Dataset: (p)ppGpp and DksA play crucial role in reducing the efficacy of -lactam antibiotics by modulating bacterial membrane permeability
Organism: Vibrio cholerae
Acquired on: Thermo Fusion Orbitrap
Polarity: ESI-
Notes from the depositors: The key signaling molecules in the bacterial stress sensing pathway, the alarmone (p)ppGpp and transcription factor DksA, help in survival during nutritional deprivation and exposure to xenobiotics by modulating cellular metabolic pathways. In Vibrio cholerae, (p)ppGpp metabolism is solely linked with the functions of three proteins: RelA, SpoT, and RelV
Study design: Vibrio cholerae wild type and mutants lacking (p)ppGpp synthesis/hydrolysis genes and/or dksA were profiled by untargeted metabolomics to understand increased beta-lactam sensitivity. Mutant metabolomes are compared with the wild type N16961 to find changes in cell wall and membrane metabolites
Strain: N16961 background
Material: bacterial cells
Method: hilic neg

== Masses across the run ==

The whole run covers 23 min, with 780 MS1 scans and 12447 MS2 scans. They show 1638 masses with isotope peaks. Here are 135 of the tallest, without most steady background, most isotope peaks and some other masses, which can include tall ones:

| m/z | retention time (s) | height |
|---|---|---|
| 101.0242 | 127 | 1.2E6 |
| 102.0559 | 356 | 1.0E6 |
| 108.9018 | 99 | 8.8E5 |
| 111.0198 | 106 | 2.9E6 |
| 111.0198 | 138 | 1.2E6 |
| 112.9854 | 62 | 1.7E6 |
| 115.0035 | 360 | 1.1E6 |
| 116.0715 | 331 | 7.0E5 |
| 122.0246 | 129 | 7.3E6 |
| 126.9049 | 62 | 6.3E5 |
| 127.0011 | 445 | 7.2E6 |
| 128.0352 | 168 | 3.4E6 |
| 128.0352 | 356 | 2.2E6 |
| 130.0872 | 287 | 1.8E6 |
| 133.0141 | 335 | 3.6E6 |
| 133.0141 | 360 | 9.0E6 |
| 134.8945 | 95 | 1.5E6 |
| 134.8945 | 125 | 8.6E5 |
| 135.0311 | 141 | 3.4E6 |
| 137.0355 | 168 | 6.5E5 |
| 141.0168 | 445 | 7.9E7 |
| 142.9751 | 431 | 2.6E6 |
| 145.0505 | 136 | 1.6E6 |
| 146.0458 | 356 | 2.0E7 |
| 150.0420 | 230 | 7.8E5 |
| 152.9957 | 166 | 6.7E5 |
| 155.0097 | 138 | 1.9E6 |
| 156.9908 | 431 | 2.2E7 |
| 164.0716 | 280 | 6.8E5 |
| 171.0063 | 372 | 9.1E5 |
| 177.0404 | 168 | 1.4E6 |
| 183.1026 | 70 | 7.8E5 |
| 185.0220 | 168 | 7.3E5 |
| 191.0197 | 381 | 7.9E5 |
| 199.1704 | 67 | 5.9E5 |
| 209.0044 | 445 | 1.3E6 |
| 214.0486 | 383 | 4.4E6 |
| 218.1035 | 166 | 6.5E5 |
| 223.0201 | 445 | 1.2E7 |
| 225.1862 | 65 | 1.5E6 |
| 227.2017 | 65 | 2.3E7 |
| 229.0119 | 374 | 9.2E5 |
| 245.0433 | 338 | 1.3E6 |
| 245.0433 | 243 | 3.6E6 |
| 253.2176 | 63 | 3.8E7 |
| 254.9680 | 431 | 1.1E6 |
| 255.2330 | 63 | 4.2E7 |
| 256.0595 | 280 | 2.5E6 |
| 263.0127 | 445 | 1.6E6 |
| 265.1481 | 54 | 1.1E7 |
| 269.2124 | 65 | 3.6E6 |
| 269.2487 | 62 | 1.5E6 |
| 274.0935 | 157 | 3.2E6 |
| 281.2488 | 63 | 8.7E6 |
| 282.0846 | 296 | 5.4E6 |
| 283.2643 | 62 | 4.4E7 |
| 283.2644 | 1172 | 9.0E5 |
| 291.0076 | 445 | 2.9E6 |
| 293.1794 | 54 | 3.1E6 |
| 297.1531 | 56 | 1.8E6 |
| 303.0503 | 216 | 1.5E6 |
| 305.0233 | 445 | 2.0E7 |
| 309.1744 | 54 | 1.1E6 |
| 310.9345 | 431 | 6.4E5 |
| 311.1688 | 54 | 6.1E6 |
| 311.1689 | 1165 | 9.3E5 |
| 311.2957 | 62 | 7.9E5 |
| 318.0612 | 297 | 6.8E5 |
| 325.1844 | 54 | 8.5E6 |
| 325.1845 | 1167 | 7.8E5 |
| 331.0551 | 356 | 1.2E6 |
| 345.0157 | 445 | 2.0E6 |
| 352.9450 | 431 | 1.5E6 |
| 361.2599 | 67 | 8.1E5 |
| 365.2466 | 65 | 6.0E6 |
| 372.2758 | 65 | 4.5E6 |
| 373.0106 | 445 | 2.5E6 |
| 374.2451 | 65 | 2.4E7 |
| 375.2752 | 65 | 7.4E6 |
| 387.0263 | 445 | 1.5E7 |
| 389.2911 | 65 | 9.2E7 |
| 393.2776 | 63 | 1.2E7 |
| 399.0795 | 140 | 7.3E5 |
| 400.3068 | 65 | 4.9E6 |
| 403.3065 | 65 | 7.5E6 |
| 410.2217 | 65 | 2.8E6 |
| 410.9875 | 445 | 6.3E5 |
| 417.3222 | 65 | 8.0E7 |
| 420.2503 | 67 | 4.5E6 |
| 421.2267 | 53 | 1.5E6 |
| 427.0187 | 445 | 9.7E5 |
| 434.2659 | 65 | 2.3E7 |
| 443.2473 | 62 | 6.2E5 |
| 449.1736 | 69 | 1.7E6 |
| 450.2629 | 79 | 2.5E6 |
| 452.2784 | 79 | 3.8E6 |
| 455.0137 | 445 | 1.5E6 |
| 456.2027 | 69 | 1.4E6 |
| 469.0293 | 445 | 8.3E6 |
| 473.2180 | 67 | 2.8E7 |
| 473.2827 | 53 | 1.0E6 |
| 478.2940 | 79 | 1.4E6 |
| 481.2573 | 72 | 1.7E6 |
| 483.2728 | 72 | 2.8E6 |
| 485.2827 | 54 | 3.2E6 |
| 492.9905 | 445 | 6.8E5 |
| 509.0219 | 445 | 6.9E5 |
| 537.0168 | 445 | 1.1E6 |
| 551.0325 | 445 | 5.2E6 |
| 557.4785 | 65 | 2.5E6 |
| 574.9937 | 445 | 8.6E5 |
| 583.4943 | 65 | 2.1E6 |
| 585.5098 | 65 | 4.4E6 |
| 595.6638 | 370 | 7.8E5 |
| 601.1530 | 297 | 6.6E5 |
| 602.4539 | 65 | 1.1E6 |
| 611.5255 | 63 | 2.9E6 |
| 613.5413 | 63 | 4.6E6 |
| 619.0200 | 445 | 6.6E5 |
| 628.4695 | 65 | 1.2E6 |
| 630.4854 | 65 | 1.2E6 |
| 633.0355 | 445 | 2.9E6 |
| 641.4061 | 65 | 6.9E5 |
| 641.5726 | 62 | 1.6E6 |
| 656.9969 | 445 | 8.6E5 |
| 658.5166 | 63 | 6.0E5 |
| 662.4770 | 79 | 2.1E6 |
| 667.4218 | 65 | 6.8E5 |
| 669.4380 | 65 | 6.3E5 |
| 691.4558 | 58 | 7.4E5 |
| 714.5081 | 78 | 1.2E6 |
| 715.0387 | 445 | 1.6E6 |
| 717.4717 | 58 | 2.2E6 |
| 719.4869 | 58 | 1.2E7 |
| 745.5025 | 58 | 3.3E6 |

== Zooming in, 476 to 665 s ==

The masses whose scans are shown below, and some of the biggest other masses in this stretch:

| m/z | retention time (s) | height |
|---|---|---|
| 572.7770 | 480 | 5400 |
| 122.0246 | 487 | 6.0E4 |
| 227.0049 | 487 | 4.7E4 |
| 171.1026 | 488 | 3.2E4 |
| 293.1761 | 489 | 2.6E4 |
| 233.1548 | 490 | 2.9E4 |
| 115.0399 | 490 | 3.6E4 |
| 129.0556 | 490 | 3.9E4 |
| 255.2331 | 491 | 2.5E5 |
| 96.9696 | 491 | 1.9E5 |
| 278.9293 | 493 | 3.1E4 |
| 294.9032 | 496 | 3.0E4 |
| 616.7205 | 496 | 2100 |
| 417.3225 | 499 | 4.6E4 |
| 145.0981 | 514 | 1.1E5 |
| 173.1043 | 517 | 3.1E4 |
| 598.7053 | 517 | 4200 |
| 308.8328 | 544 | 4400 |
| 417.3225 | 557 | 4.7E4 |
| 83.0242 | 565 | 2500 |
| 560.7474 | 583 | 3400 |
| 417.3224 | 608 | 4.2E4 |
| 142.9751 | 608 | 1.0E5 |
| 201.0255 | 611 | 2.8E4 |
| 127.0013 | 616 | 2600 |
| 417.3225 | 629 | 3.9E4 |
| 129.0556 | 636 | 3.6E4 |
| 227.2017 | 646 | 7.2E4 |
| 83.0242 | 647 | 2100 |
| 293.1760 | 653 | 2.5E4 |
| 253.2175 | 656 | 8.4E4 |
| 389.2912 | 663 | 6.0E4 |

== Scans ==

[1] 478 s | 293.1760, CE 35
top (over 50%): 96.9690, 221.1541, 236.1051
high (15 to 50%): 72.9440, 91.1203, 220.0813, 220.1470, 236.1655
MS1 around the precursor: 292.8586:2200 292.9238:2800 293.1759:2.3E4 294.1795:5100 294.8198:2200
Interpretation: The ion is C17H25O4-. A better scan would help confirm this. (p = 0.98).
Annotated peaks:
  220.1470 C14H20O2-•
  221.1541 C14H21O2- loss of C3H4O2
  236.1051 C13H16O4-•

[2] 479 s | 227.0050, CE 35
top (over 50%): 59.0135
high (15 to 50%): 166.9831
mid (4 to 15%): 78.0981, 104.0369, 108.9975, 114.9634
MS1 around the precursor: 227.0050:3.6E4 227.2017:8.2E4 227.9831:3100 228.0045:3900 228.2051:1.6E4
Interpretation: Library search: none. Ranked ion formulas (unconfirmed): C6H11O5S2-, score 0.10. The spectrum may be mixed.

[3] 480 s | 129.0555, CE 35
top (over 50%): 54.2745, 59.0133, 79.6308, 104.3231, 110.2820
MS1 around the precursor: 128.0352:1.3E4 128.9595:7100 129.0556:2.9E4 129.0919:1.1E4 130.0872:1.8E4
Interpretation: Tentative composition C6H9O3-. A better scan would help confirm this. Some main peaks are unassigned, so the spectrum may be mixed.

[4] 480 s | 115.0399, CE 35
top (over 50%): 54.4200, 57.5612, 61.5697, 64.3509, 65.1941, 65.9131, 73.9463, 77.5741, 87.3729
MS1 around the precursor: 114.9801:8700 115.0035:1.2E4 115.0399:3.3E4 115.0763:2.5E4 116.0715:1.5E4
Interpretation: Tentative composition C5H7O3-. A better scan would help confirm this. Some main peaks are unassigned, so the spectrum may be mixed. The spectrum may be mixed.

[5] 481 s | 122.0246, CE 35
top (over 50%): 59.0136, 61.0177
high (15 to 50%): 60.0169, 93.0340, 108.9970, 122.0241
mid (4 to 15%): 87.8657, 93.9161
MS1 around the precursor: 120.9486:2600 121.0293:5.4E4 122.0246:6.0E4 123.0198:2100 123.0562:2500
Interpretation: The ion is C6H4NO2-. A better scan would help confirm this.

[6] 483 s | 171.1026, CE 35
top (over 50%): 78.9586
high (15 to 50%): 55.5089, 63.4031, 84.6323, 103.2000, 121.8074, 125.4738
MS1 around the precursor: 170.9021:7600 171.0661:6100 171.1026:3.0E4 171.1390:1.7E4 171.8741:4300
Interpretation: Tentative composition C9H15O3-. A better scan would help confirm this. Some main peaks are unassigned, so the spectrum may be mixed. The spectrum may be mixed.

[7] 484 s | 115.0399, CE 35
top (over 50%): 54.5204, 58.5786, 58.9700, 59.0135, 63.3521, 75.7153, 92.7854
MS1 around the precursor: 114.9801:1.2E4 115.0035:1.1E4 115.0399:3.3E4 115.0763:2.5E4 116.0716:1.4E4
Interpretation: The ion is C5H7O3-. A better scan would help confirm this. Some main peaks are unassigned, so the spectrum may be mixed. The spectrum may be mixed.

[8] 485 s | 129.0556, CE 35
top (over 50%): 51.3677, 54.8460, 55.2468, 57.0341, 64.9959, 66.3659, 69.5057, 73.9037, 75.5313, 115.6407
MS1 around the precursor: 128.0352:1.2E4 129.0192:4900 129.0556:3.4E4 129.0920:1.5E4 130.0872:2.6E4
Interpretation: Tentative composition C6H9O3-. Some main peaks are unassigned, so the spectrum may be mixed.

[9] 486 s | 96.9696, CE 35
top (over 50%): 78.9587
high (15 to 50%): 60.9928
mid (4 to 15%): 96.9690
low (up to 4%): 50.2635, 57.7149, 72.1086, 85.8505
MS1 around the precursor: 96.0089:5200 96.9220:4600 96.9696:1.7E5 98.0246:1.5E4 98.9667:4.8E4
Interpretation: The ion is H2O4P-. Possibly formed in the source. (p = 0.96).
Annotated peaks:
  78.9587 O3P- loss of H2O
  96.9690 H2O4P- precursor

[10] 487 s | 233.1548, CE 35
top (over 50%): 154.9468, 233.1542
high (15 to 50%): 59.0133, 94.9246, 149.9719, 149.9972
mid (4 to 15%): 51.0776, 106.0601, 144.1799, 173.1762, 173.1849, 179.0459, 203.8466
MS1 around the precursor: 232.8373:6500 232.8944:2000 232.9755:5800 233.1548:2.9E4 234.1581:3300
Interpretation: Tentative composition C15H21O2-. A better scan would help confirm this. Some main peaks are unassigned, so the spectrum may be mixed.

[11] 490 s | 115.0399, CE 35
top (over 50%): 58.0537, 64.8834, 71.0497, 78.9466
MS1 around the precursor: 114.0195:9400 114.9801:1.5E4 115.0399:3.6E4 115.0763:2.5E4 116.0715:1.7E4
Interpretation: The ion is C5H7O3-. A better scan would help confirm this. Some main peaks are unassigned, so the spectrum may be mixed. The spectrum may be mixed.

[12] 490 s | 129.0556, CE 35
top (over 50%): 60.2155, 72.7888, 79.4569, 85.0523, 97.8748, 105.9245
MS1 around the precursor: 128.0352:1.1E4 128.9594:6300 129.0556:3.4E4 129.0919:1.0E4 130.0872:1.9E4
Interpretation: Tentative composition C6H9O3-. A better scan would help confirm this. Some main peaks are unassigned, so the spectrum may be mixed.

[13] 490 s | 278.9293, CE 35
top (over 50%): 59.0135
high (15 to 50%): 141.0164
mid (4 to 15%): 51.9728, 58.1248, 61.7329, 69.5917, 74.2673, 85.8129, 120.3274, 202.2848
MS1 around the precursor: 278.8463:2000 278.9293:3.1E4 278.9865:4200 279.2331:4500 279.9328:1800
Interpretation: Likely salt cluster ion: C4H6O8ClNaK-. A better scan would help confirm this. (p = 0.94)

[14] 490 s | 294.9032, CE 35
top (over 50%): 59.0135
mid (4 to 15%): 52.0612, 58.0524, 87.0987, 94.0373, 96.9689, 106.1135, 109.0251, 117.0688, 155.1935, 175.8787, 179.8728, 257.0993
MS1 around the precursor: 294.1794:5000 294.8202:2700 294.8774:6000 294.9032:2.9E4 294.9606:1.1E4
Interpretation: Likely salt cluster ion: C4H6O8ClK2-. A better scan would help confirm this. (p = 0.94)

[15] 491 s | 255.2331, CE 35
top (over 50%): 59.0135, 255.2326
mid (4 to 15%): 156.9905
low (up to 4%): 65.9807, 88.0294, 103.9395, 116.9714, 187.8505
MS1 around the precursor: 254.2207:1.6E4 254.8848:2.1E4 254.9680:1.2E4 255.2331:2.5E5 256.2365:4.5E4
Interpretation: C16H31O2-; most likely C16H32O2 as [M-H]-. No structure assigned. (p = 0.79).
Annotated peaks:
  59.0135 C2H3O2-
  255.2326 C16H31O2- precursor
Candidates for C16H32O2 [M-H]-, with the chance of each:
  Palmitic acid, CCCCCCCCCCCCCCCC(=O)O 0.35
  Tetradecyl acetate, CCCCCCCCCCCCCCOC(C)=O 0.11
  other 0.54

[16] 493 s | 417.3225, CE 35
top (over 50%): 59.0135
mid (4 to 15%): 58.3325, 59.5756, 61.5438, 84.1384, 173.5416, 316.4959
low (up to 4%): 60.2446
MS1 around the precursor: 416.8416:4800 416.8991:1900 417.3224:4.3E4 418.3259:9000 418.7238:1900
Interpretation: The ion is C23H45O6-. A better scan would help confirm this. (p = 0.95).
Annotated peaks:
  59.0135 C2H3O2-

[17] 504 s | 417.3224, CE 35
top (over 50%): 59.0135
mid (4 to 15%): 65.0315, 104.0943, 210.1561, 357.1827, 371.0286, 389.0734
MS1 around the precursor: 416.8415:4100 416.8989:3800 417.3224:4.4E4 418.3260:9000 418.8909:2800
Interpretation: Tentative composition C23H45O6-. (p = 0.78).
Annotated peaks:
  59.0135 C2H3O2-

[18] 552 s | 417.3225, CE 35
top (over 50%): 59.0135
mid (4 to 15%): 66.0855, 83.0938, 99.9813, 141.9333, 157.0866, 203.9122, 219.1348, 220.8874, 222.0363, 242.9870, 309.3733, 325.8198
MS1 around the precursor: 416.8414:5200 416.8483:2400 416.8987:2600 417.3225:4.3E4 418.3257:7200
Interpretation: Tentative composition C23H45O6-. (p = 0.55).
Annotated peaks:
  59.0135 C2H3O2-
  157.0866 C8H13O3-

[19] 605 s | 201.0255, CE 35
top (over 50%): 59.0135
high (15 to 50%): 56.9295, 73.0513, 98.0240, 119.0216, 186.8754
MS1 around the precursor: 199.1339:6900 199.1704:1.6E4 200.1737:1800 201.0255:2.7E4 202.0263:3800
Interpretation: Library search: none. No confident formula.

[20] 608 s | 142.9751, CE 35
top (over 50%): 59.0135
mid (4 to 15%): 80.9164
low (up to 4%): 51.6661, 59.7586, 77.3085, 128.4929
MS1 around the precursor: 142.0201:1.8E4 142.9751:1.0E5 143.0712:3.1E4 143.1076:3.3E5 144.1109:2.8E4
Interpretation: Tentative composition C2H4ClO5-. Another ion of the same compound would help confirm this. (p = 0.54) The spectrum may be mixed.

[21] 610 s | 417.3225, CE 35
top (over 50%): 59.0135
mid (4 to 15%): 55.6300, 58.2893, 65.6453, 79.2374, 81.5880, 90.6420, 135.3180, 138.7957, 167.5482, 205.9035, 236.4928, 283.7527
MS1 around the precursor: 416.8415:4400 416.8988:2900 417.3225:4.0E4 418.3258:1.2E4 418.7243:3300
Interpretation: The ion is C23H45O6-. (p = 0.93).
Annotated peaks:
  59.0135 C2H3O2-

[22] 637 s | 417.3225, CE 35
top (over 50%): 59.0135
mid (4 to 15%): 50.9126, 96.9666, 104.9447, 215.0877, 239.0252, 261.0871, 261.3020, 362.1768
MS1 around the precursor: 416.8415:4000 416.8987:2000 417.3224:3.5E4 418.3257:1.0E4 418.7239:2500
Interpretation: Tentative composition C23H45O6-. (p = 0.63).
Annotated peaks:
  59.0135 C2H3O2-

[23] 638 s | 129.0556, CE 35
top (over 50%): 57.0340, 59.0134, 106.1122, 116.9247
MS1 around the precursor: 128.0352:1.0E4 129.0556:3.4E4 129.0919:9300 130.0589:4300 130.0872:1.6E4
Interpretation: The ion is C6H9O3-. (p = 1.00).
Annotated peaks:
  57.0340 C3H5O- loss of C3H4O2
  59.0134 C2H3O2- loss of C4H6O

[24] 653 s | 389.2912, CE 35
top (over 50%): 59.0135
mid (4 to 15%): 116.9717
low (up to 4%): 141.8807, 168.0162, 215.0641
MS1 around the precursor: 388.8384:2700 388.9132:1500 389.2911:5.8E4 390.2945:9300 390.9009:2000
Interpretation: The ion is C21H41O6-. (p = 0.97).
Annotated peaks:
  59.0135 C2H3O2-

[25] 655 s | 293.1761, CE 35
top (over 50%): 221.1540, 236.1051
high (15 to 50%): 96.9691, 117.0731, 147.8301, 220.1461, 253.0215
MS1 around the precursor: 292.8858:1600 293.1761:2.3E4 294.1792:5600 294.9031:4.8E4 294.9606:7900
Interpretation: The ion is C17H25O4-. (p = 1.00).
Annotated peaks:
  220.1461 C14H20O2-•
  221.1540 C14H21O2- loss of C3H4O2
  236.1051 C13H16O4-•

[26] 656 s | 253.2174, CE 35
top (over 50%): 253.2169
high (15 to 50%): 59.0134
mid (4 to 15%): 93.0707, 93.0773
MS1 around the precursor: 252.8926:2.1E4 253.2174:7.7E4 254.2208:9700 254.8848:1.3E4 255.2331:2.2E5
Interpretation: The ion is C16H29O2-. (p = 1.00).
Annotated peaks:
  59.0134 C2H3O2-
  93.0707 C7H9-
  253.2169 C16H29O2- precursor
Candidates for C16H30O2 [M-H]-, with the chance of each:
  11Z-Tetradecenyl acetate, CCC=CCCCCCCCCCCOC(C)=O 0.23
  other 0.77

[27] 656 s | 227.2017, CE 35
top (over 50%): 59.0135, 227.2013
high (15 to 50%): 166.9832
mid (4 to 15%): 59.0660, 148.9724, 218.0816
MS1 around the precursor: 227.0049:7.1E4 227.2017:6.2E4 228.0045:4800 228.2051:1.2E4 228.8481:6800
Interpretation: C14H27O2-; most likely C14H28O2 as [M-H]-. No structure assigned. (p = 0.94). Class: Fatty Acyls.
Annotated peaks:
  59.0135 C2H3O2-
  227.2013 C14H27O2- precursor
Candidates for C14H28O2 [M-H]-, with the chance of each:
  Dodecyl acetate, CCCCCCCCCCCCOC(C)=O 0.11
  Myristic acid, CCCCCCCCCCCCCC(=O)O 0.10
  other 0.79

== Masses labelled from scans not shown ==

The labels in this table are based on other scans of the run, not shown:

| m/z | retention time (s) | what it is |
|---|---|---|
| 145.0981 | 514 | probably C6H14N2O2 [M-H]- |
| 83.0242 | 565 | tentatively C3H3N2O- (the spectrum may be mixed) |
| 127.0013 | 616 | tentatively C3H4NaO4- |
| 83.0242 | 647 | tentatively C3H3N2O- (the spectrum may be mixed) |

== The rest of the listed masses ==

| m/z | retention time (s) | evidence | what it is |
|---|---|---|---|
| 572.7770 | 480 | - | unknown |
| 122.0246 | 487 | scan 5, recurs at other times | probably C6H4NO2- (perhaps background, or a peak's tail) |
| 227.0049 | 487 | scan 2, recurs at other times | unknown (perhaps background, or a peak's tail) |
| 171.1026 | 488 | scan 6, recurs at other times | tentatively C9H15O3- (the spectrum may be mixed) (perhaps background, or a peak's tail) |
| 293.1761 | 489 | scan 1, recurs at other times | probably C17H25O4- (perhaps background, or a peak's tail) |
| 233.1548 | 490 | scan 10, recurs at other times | tentatively C15H21O2- (the spectrum may be mixed) (perhaps background, or a peak's tail) |
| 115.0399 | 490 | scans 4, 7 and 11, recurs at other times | tentatively C5H7O3- (the spectrum may be mixed) (perhaps background, or a peak's tail) |
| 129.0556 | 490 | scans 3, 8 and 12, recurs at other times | tentatively C6H9O3- (the spectrum may be mixed) (perhaps background, or a peak's tail) |
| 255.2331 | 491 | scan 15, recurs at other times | probably C16H32O2 [M-H]- (perhaps background, or a peak's tail) |
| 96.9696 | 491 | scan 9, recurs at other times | probably H2O4P- (perhaps background, or a peak's tail) |
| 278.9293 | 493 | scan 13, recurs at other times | probably a salt cluster ion (perhaps background, or a peak's tail) |
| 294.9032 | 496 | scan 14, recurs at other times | probably a salt cluster ion (perhaps background, or a peak's tail) |
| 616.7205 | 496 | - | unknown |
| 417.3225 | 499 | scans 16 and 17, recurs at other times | probably C23H45O6- (perhaps background, or a peak's tail) |
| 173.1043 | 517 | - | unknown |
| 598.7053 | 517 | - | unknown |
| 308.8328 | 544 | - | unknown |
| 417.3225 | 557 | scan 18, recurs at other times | tentatively C23H45O6- (perhaps background, or a peak's tail) |
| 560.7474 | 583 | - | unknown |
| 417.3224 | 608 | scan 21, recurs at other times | C23H45O6- (perhaps background, or a peak's tail) |
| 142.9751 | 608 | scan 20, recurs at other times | tentatively C2H4ClO5- (the spectrum may be mixed) (perhaps background, or a peak's tail) |
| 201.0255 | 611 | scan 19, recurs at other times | unknown (perhaps background, or a peak's tail) |
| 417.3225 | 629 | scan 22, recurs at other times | tentatively C23H45O6- (perhaps background, or a peak's tail) |
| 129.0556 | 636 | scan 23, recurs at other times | C6H9O3- (perhaps background, or a peak's tail) |
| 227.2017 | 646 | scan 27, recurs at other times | probably C14H28O2 [M-H]- (perhaps background, or a peak's tail) |
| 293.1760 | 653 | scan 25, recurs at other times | C17H25O4- (perhaps background, or a peak's tail) |
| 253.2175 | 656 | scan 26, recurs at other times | C16H29O2- (perhaps background, or a peak's tail) |
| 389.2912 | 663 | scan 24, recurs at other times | C21H41O6- (perhaps background, or a peak's tail) |